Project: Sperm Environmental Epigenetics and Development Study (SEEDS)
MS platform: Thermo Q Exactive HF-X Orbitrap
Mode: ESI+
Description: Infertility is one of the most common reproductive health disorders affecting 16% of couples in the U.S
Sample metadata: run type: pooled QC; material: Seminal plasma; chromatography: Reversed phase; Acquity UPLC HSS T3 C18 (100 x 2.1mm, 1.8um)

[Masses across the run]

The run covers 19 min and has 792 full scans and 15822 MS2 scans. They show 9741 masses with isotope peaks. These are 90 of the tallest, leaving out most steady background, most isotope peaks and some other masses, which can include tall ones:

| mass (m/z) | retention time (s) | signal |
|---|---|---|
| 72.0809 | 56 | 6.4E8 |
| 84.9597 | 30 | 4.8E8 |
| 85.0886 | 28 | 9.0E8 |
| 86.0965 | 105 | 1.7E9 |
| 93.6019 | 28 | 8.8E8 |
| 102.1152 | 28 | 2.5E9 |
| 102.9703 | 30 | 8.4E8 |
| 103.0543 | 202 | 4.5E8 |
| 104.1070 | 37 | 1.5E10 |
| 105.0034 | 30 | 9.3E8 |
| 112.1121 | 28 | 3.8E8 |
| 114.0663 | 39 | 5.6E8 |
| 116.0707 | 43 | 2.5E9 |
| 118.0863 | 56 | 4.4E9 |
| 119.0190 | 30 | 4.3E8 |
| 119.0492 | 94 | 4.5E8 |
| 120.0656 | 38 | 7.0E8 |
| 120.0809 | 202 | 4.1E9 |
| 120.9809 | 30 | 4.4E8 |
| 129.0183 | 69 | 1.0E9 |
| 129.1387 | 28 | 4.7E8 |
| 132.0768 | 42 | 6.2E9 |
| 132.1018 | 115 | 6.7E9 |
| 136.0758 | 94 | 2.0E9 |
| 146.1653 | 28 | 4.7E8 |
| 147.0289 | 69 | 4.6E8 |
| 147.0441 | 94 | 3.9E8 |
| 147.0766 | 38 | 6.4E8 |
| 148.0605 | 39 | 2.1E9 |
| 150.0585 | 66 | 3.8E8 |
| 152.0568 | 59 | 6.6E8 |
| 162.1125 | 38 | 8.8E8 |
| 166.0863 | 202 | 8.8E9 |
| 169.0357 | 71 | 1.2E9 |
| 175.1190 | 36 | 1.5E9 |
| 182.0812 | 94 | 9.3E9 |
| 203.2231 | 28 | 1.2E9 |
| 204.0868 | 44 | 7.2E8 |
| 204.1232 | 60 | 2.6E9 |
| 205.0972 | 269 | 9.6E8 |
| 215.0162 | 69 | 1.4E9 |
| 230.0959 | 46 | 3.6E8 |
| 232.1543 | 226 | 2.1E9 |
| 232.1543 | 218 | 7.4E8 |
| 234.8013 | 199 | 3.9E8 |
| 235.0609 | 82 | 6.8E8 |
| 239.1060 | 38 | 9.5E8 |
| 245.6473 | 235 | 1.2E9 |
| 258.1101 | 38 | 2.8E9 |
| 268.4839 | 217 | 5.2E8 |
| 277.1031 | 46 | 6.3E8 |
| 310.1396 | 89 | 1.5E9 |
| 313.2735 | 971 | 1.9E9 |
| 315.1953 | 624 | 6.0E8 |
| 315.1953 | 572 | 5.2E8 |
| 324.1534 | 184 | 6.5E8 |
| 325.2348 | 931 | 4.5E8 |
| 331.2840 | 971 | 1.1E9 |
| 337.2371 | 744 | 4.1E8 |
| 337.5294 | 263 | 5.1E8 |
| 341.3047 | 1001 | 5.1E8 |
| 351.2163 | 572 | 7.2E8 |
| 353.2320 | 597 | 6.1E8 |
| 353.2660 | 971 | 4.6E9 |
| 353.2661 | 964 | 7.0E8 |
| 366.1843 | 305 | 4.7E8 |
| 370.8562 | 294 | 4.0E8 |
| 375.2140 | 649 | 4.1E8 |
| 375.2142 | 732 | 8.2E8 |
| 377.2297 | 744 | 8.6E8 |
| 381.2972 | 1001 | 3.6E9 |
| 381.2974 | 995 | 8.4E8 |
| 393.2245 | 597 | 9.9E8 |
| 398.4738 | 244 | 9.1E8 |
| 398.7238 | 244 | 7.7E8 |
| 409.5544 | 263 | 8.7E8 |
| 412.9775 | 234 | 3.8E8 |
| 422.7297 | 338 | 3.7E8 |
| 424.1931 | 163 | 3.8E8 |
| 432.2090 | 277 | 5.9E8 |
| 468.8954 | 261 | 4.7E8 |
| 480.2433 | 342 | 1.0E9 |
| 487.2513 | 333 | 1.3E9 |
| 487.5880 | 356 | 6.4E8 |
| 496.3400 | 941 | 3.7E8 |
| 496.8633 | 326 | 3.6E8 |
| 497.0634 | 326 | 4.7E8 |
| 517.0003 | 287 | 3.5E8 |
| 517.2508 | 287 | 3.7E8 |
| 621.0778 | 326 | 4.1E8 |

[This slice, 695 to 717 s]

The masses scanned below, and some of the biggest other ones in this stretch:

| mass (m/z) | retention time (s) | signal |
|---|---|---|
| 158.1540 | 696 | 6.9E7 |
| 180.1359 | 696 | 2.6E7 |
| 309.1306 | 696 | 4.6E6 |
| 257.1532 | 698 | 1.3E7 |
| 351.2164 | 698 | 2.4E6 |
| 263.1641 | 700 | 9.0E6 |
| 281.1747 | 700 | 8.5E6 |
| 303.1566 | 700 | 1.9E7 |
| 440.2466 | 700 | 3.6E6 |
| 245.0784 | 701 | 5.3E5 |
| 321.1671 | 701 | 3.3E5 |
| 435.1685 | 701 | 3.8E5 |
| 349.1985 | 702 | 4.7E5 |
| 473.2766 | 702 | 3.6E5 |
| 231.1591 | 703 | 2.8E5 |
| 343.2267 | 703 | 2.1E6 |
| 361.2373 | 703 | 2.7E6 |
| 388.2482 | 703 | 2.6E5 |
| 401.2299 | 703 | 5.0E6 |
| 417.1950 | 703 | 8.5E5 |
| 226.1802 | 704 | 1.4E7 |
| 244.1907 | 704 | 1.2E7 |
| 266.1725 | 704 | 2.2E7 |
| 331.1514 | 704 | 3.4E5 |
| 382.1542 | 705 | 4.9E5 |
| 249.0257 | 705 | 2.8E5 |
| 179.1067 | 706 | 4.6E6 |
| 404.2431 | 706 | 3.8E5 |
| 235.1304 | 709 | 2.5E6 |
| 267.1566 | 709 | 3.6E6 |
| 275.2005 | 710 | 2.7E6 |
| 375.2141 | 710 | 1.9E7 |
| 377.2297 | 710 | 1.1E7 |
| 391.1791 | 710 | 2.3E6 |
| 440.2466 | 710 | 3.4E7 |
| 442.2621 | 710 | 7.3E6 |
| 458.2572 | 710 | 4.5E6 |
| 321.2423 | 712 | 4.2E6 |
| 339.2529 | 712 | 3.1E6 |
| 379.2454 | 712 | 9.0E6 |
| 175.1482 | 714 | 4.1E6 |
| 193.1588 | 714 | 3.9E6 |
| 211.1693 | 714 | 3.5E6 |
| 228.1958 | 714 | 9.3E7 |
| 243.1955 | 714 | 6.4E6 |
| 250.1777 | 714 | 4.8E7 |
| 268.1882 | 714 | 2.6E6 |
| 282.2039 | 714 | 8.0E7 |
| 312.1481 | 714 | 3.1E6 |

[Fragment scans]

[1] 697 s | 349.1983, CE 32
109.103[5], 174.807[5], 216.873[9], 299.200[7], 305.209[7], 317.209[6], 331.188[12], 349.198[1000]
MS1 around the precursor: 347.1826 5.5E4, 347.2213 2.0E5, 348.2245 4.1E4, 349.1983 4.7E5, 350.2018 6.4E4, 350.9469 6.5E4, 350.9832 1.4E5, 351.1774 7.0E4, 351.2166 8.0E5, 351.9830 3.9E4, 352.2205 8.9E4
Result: Tentative composition C18H30NaO5+.

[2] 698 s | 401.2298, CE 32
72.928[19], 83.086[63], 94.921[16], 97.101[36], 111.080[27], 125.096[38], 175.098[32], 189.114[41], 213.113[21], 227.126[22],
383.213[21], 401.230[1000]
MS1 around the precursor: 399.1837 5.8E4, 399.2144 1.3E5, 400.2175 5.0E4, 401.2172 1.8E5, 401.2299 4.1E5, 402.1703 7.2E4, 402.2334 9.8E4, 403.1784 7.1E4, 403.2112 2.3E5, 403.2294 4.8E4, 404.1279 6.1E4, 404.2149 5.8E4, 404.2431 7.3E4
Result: Tentative composition C22H34NaO5+. This scan alone may not settle the call.
Possible structures for C22H34O5 [M+Na]+ (probability): 8-iso-16-cyclohexyl-tetranor Prostaglandin E2, O=C(O)CCCC=CCC1C(=O)CC(O)C1C=CC(O)CC1CCCCC1, p=9%; CC(C)=CCCC(C)(O)C=CC1C(O)CC(=O)C1CC=CCCCC(=O)O, p=3%; other, p=88%
Peak formulas, by exact mass: 83.086: C6H11+; 97.101: C7H13+; 111.080: C7H11O+; 125.096: C8H13O+; 213.113: C11H17O4+ (C11H17NaO lost); 227.126: C10H20NaO4+ (C12H14O lost); 401.230: C22H34NaO5+ (precursor)

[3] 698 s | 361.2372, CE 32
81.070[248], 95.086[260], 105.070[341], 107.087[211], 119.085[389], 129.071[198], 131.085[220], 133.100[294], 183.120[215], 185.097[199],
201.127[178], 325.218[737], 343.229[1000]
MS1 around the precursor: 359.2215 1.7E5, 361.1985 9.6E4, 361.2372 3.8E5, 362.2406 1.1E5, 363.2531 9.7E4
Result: Composition C22H33O4+; not identified further. This scan alone may not settle the call.

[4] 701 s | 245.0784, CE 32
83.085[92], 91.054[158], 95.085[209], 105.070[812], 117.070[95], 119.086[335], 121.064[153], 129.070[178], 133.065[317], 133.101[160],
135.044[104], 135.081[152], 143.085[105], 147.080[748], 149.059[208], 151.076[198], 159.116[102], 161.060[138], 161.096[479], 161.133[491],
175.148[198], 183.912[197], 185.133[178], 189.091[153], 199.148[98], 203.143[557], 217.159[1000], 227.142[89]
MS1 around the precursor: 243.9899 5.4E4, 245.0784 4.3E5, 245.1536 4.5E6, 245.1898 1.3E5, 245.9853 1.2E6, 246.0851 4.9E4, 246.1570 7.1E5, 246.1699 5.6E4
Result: Ion C12H14NaO4+, likely [M+Na]+ of C12H14O4; structure open. Another ion of the same compound would help confirm this. The spectrum may be mixed.
Peak formulas, by exact mass: 83.085: C6H11+ (C6H3NaO4 lost); 91.054: C7H7+ (C5H7NaO4 lost); 95.085: C7H11+ (C5H3NaO4 lost); 105.070: C8H9+ (C4H5NaO4 lost); 117.070: C9H9+ (C3H5NaO4 lost); 119.086: C9H11+ (C3H3NaO4 lost); 121.064: C8H9O+ (C4H5NaO3 lost); 129.070: C10H9+ (C2H5NaO4 lost); 133.065: C9H9O+ (C3H5NaO3 lost); 133.101: C10H13+ (C2HNaO4 lost); 135.044: C8H7O2+ (C4H7NaO2 lost); 135.081: C9H11O+ (C3H3NaO3 lost); 143.085: C11H11+ (CH3NaO4 lost); 147.080: C10H11O+ (C2H3NaO3 lost); 149.059: C9H9O2+ (C3H5NaO2 lost); 151.076: C9H11O2+ (C3H3NaO2 lost); 161.060: C10H9O2+ (C2H5NaO2 lost); 161.096: C11H13O+ (CHNaO3 lost)

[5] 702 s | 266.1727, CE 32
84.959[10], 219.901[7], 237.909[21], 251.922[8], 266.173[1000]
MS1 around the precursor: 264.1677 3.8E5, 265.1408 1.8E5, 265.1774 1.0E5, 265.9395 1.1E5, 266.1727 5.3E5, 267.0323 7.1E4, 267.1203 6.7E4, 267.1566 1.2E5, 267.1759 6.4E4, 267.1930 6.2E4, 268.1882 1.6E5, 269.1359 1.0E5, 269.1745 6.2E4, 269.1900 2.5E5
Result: Composition C13H25NNaO3+; not identified further. Another ion of the same compound would help confirm this.

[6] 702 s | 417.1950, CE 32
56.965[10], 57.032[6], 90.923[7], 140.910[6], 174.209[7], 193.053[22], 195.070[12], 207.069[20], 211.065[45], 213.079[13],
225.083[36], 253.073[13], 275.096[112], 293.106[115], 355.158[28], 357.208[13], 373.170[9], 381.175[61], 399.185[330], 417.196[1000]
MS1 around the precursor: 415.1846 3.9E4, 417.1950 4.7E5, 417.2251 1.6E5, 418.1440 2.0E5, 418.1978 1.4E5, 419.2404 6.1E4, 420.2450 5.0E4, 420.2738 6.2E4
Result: Neutral losses: H2O to 399.185, 2 H2O to 381.175. Ranked ion formulas (unconfirmed): C21H29N4O3S+ 0.14. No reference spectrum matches.

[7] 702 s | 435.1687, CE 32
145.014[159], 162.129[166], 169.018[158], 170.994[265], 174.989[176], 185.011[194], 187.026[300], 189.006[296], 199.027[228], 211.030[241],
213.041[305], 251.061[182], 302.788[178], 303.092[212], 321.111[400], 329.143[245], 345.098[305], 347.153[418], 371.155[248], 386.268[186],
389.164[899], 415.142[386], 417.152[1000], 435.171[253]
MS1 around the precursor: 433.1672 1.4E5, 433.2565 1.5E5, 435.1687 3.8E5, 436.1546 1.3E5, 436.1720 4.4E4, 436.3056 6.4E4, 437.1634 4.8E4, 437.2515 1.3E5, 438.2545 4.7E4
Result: Neutral losses: CH2O2 to 389.164. Fragments with one fitting formula: 145.014 C5H5O5+. No confident formula. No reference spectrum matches.

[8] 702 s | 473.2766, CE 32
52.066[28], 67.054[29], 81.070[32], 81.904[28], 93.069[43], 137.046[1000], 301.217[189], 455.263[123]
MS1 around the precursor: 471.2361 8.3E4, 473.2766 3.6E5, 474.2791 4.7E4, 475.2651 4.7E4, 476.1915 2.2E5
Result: Fragments with one fitting formula: 137.046 C5H5N4O+. Ranked ion formulas (unconfirmed): C25H37N4O5+ 0.12. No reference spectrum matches.

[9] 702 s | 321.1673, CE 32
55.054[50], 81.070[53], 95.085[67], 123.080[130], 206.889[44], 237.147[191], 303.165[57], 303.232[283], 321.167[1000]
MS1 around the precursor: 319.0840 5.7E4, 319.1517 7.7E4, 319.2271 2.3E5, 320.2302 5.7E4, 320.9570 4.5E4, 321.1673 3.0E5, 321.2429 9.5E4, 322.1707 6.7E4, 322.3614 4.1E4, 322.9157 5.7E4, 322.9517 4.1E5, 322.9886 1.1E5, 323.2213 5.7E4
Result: Ion C16H26NaO5+, likely [M+Na]+ of C16H26O5; structure open.
Peak formulas, by exact mass: 55.054: C4H7+; 81.070: C6H9+; 95.085: C7H11+; 123.080: C8H11O+ (C8H15NaO4 lost); 237.147: C12H22NaO3+ (C4H4O2 lost); 321.167: C16H26NaO5+ (precursor)

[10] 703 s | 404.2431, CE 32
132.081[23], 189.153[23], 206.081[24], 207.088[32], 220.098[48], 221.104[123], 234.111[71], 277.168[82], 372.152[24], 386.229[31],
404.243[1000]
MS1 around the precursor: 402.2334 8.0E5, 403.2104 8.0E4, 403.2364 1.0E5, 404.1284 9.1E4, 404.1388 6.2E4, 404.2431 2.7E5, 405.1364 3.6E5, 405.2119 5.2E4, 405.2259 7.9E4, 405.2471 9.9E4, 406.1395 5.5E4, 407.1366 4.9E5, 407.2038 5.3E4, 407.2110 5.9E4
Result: Tentative composition C23H34NO5+. Another ion of the same compound would help confirm this.
Peak formulas, by exact mass: 132.081: C9H10N+; 206.081: C11H12NO3+ (C12H22O2 lost); 221.104: C12H15NO3+•; 277.168: C16H23NO3+•; 404.243: C23H34NO5+ (precursor)

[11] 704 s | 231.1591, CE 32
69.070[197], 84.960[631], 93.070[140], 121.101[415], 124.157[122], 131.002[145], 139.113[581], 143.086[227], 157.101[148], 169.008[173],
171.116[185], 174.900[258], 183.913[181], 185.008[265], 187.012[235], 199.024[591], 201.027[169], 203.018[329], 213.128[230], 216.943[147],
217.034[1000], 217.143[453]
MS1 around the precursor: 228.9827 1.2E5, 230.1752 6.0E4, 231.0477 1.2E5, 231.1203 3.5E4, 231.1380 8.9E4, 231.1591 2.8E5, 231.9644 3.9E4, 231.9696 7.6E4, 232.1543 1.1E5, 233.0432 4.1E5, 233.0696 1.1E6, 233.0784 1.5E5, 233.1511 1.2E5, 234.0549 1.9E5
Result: Tentative composition C12H23O4+. Much of the strong signal is not assigned to this ion.

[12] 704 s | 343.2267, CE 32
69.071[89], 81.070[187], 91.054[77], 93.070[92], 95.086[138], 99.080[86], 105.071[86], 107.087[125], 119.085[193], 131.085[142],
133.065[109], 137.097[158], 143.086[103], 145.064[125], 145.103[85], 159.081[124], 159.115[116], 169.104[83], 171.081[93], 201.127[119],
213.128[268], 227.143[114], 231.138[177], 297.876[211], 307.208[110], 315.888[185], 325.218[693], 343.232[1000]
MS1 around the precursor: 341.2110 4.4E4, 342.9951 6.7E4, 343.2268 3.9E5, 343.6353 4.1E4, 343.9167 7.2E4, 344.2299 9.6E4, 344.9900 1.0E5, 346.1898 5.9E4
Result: Fragments with one fitting formula: 143.086 C11H11+, 131.085 C10H11+, 119.085 C9H11+, 99.080 C6H11O+, 95.086 C7H11+, 93.070 C7H9+, 91.054 C7H7+, 81.070 C6H9+. No confident formula. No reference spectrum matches.

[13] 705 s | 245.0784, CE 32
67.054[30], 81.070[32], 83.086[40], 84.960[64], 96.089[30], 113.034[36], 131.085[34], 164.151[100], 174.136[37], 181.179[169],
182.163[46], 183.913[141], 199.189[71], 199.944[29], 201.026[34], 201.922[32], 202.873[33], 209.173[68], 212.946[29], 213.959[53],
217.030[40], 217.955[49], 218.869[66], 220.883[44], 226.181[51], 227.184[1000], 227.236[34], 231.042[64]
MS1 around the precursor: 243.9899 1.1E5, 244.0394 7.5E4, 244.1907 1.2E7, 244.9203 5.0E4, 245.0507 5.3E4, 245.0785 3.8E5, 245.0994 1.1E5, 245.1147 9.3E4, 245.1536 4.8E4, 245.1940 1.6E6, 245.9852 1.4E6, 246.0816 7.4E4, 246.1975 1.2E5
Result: Composition C12H14NaO4+; not identified further. Another ion of the same compound would help confirm this. Much of the strong signal is not assigned to this ion. The spectrum may be mixed.

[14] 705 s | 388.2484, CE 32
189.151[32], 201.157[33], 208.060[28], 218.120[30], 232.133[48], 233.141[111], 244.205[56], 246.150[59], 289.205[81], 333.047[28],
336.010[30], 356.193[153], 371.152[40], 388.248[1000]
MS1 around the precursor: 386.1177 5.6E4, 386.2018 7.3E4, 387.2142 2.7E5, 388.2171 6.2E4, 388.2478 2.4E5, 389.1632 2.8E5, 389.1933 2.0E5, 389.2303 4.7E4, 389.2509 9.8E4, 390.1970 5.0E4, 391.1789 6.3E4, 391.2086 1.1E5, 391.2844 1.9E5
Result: Tentative composition C23H34NO4+. Another ion of the same compound would help confirm this.

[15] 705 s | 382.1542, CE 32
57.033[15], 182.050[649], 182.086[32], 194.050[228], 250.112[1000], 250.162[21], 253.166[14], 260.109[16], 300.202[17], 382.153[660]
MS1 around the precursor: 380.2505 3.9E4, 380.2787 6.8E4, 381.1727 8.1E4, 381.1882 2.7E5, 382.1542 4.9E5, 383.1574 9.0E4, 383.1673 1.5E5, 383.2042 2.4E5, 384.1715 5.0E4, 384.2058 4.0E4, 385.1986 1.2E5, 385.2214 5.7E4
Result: Likely CSc1nc(NCC=C(C)C)c2ncn(C3OC(CO)C(O)C3O)c2n1 (C16H23N5O4S, [M+H]+). Likely class: Purine nucleosides.
Possible structures for C16H23N5O4S [M+H]+ (probability): CSc1nc(NCC=C(C)C)c2ncn(C3OC(CO)C(O)C3O)c2n1, p=77%; other, p=23%
Peak formulas, by exact mass: 182.050: C6H8N5S+; 194.050: C7H8N5S+ (C9H16O4 lost); 250.112: C11H16N5S+ (C5H8O4 lost); 382.153: C16H24N5O4S+ (precursor)

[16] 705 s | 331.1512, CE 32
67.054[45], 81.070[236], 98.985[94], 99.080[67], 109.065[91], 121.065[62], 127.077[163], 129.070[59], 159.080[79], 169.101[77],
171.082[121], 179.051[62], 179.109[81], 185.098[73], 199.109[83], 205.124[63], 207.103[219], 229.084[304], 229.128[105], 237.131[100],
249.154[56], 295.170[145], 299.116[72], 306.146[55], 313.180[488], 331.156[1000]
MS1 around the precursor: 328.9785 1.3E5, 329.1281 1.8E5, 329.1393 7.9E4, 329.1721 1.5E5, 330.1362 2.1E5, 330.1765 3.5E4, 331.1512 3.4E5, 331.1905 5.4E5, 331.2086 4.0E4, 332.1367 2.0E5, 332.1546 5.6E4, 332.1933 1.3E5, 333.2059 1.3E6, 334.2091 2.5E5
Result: Fragments with one fitting formula: 169.101 C13H13+, 129.070 C10H9+, 121.065 C8H9O+, 109.065 C7H9O+, 81.070 C6H9+, 67.054 C5H7+. No confident formula. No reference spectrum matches. The spectrum may be mixed.

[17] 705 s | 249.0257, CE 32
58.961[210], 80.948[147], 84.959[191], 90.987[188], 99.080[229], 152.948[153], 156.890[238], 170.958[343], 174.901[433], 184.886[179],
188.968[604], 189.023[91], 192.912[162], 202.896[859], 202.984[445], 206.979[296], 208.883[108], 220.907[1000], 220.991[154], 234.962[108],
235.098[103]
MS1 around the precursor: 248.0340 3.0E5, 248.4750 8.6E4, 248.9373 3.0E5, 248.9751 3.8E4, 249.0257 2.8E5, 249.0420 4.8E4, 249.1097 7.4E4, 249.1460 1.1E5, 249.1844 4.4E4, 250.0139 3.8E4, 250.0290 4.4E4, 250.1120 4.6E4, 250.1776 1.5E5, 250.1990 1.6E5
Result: Likely inorganic or metal-containing ion. The spectrum may be mixed.

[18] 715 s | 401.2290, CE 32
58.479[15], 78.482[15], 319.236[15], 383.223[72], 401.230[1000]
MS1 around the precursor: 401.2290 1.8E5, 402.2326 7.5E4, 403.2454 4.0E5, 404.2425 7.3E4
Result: Composition C22H34NaO5+; not identified further. This scan alone may not settle the call.

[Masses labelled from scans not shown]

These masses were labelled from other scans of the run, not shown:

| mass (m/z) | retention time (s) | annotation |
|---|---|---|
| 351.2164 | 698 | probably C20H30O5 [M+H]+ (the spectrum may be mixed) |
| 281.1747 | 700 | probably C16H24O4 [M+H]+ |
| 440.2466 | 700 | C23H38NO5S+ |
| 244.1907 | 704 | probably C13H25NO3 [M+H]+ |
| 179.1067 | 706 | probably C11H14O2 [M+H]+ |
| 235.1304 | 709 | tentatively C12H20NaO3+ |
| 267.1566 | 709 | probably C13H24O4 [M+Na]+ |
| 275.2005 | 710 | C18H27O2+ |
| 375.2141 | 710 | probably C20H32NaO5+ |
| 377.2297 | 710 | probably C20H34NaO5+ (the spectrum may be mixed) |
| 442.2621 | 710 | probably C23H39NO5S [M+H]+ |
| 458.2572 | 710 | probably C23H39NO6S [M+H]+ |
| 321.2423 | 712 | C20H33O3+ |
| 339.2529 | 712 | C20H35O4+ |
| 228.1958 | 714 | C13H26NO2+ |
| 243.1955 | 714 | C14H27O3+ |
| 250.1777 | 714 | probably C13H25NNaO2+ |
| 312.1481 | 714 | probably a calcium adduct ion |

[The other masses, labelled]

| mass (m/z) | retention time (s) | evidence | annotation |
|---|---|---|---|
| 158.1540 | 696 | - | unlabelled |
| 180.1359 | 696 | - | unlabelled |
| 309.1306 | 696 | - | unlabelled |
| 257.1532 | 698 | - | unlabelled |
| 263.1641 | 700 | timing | probably [M+H-H2O]+ of the molecule that gives 281.1747 (C16H24O4) |
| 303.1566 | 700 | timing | probably [M+Na]+ of the molecule that gives 281.1747 (C16H24O4) |
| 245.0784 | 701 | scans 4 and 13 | probably C12H14O4 [M+Na]+ (the spectrum may be mixed) |
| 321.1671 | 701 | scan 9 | probably C16H26O5 [M+Na]+ |
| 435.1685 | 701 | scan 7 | unlabelled |
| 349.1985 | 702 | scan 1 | tentatively C18H30NaO5+ |
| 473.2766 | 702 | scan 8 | unlabelled |
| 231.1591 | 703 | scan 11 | tentatively C12H23O4+ (the spectrum may be mixed) |
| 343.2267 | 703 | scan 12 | unlabelled |
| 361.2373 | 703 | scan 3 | probably C22H33O4+ |
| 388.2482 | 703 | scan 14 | tentatively C23H34NO4+ |
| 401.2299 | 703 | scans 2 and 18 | tentatively C22H34NaO5+ |
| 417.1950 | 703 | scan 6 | unlabelled |
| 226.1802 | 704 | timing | probably [M+H-H2O]+ of the molecule that gives 244.1907 (C13H25NO3) |
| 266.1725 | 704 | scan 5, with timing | probably [M+Na]+ of the molecule that gives 244.1907 (C13H25NO3) |
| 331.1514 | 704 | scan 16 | unlabelled |
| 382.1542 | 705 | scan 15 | likely CSc1nc(NCC=C(C)C)c2ncn(C3OC(CO)C(O)C3O)c2n1, C16H23N5O4S [M+H]+ |
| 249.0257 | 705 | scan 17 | probably an inorganic or metal-containing ion |
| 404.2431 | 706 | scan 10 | tentatively C23H34NO5+ |
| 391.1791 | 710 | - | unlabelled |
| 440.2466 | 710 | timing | probably [M+H-H2O]+ of the molecule that gives 458.2572 (C23H39NO6S) |
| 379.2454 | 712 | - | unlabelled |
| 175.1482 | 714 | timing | probably [M+H-2H2O]+ of the molecule that gives 228.1958 (C13H22O2) |
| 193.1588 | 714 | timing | probably [M+H-H2O]+ of the molecule that gives 228.1958 (C13H22O2) |
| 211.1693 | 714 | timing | probably [M+H]+ of the molecule that gives 228.1958 (C13H22O2) |
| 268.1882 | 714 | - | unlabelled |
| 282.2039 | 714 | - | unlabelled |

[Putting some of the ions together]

- At 700 s, 3 masses probably come from one molecule, C16H24O4: 281.1747 [M+H]+, 303.1566 [M+Na]+ and 263.1641 [M+H-H2O]+.
- At 704 s, 3 masses probably come from one molecule, C13H25NO3: 244.1907 [M+H]+, 266.1725 [M+Na]+ and 226.1802 [M+H-H2O]+.
- At 710 s, 2 masses probably come from one molecule, C23H39NO6S: 458.2572 [M+H]+ and 440.2466 [M+H-H2O]+.
- At 714 s, 4 masses probably come from one molecule, C13H22O2: 228.1958 [M+NH4]+, 211.1693 [M+H]+, 193.1588 [M+H-H2O]+ and 175.1482 [M+H-2H2O]+.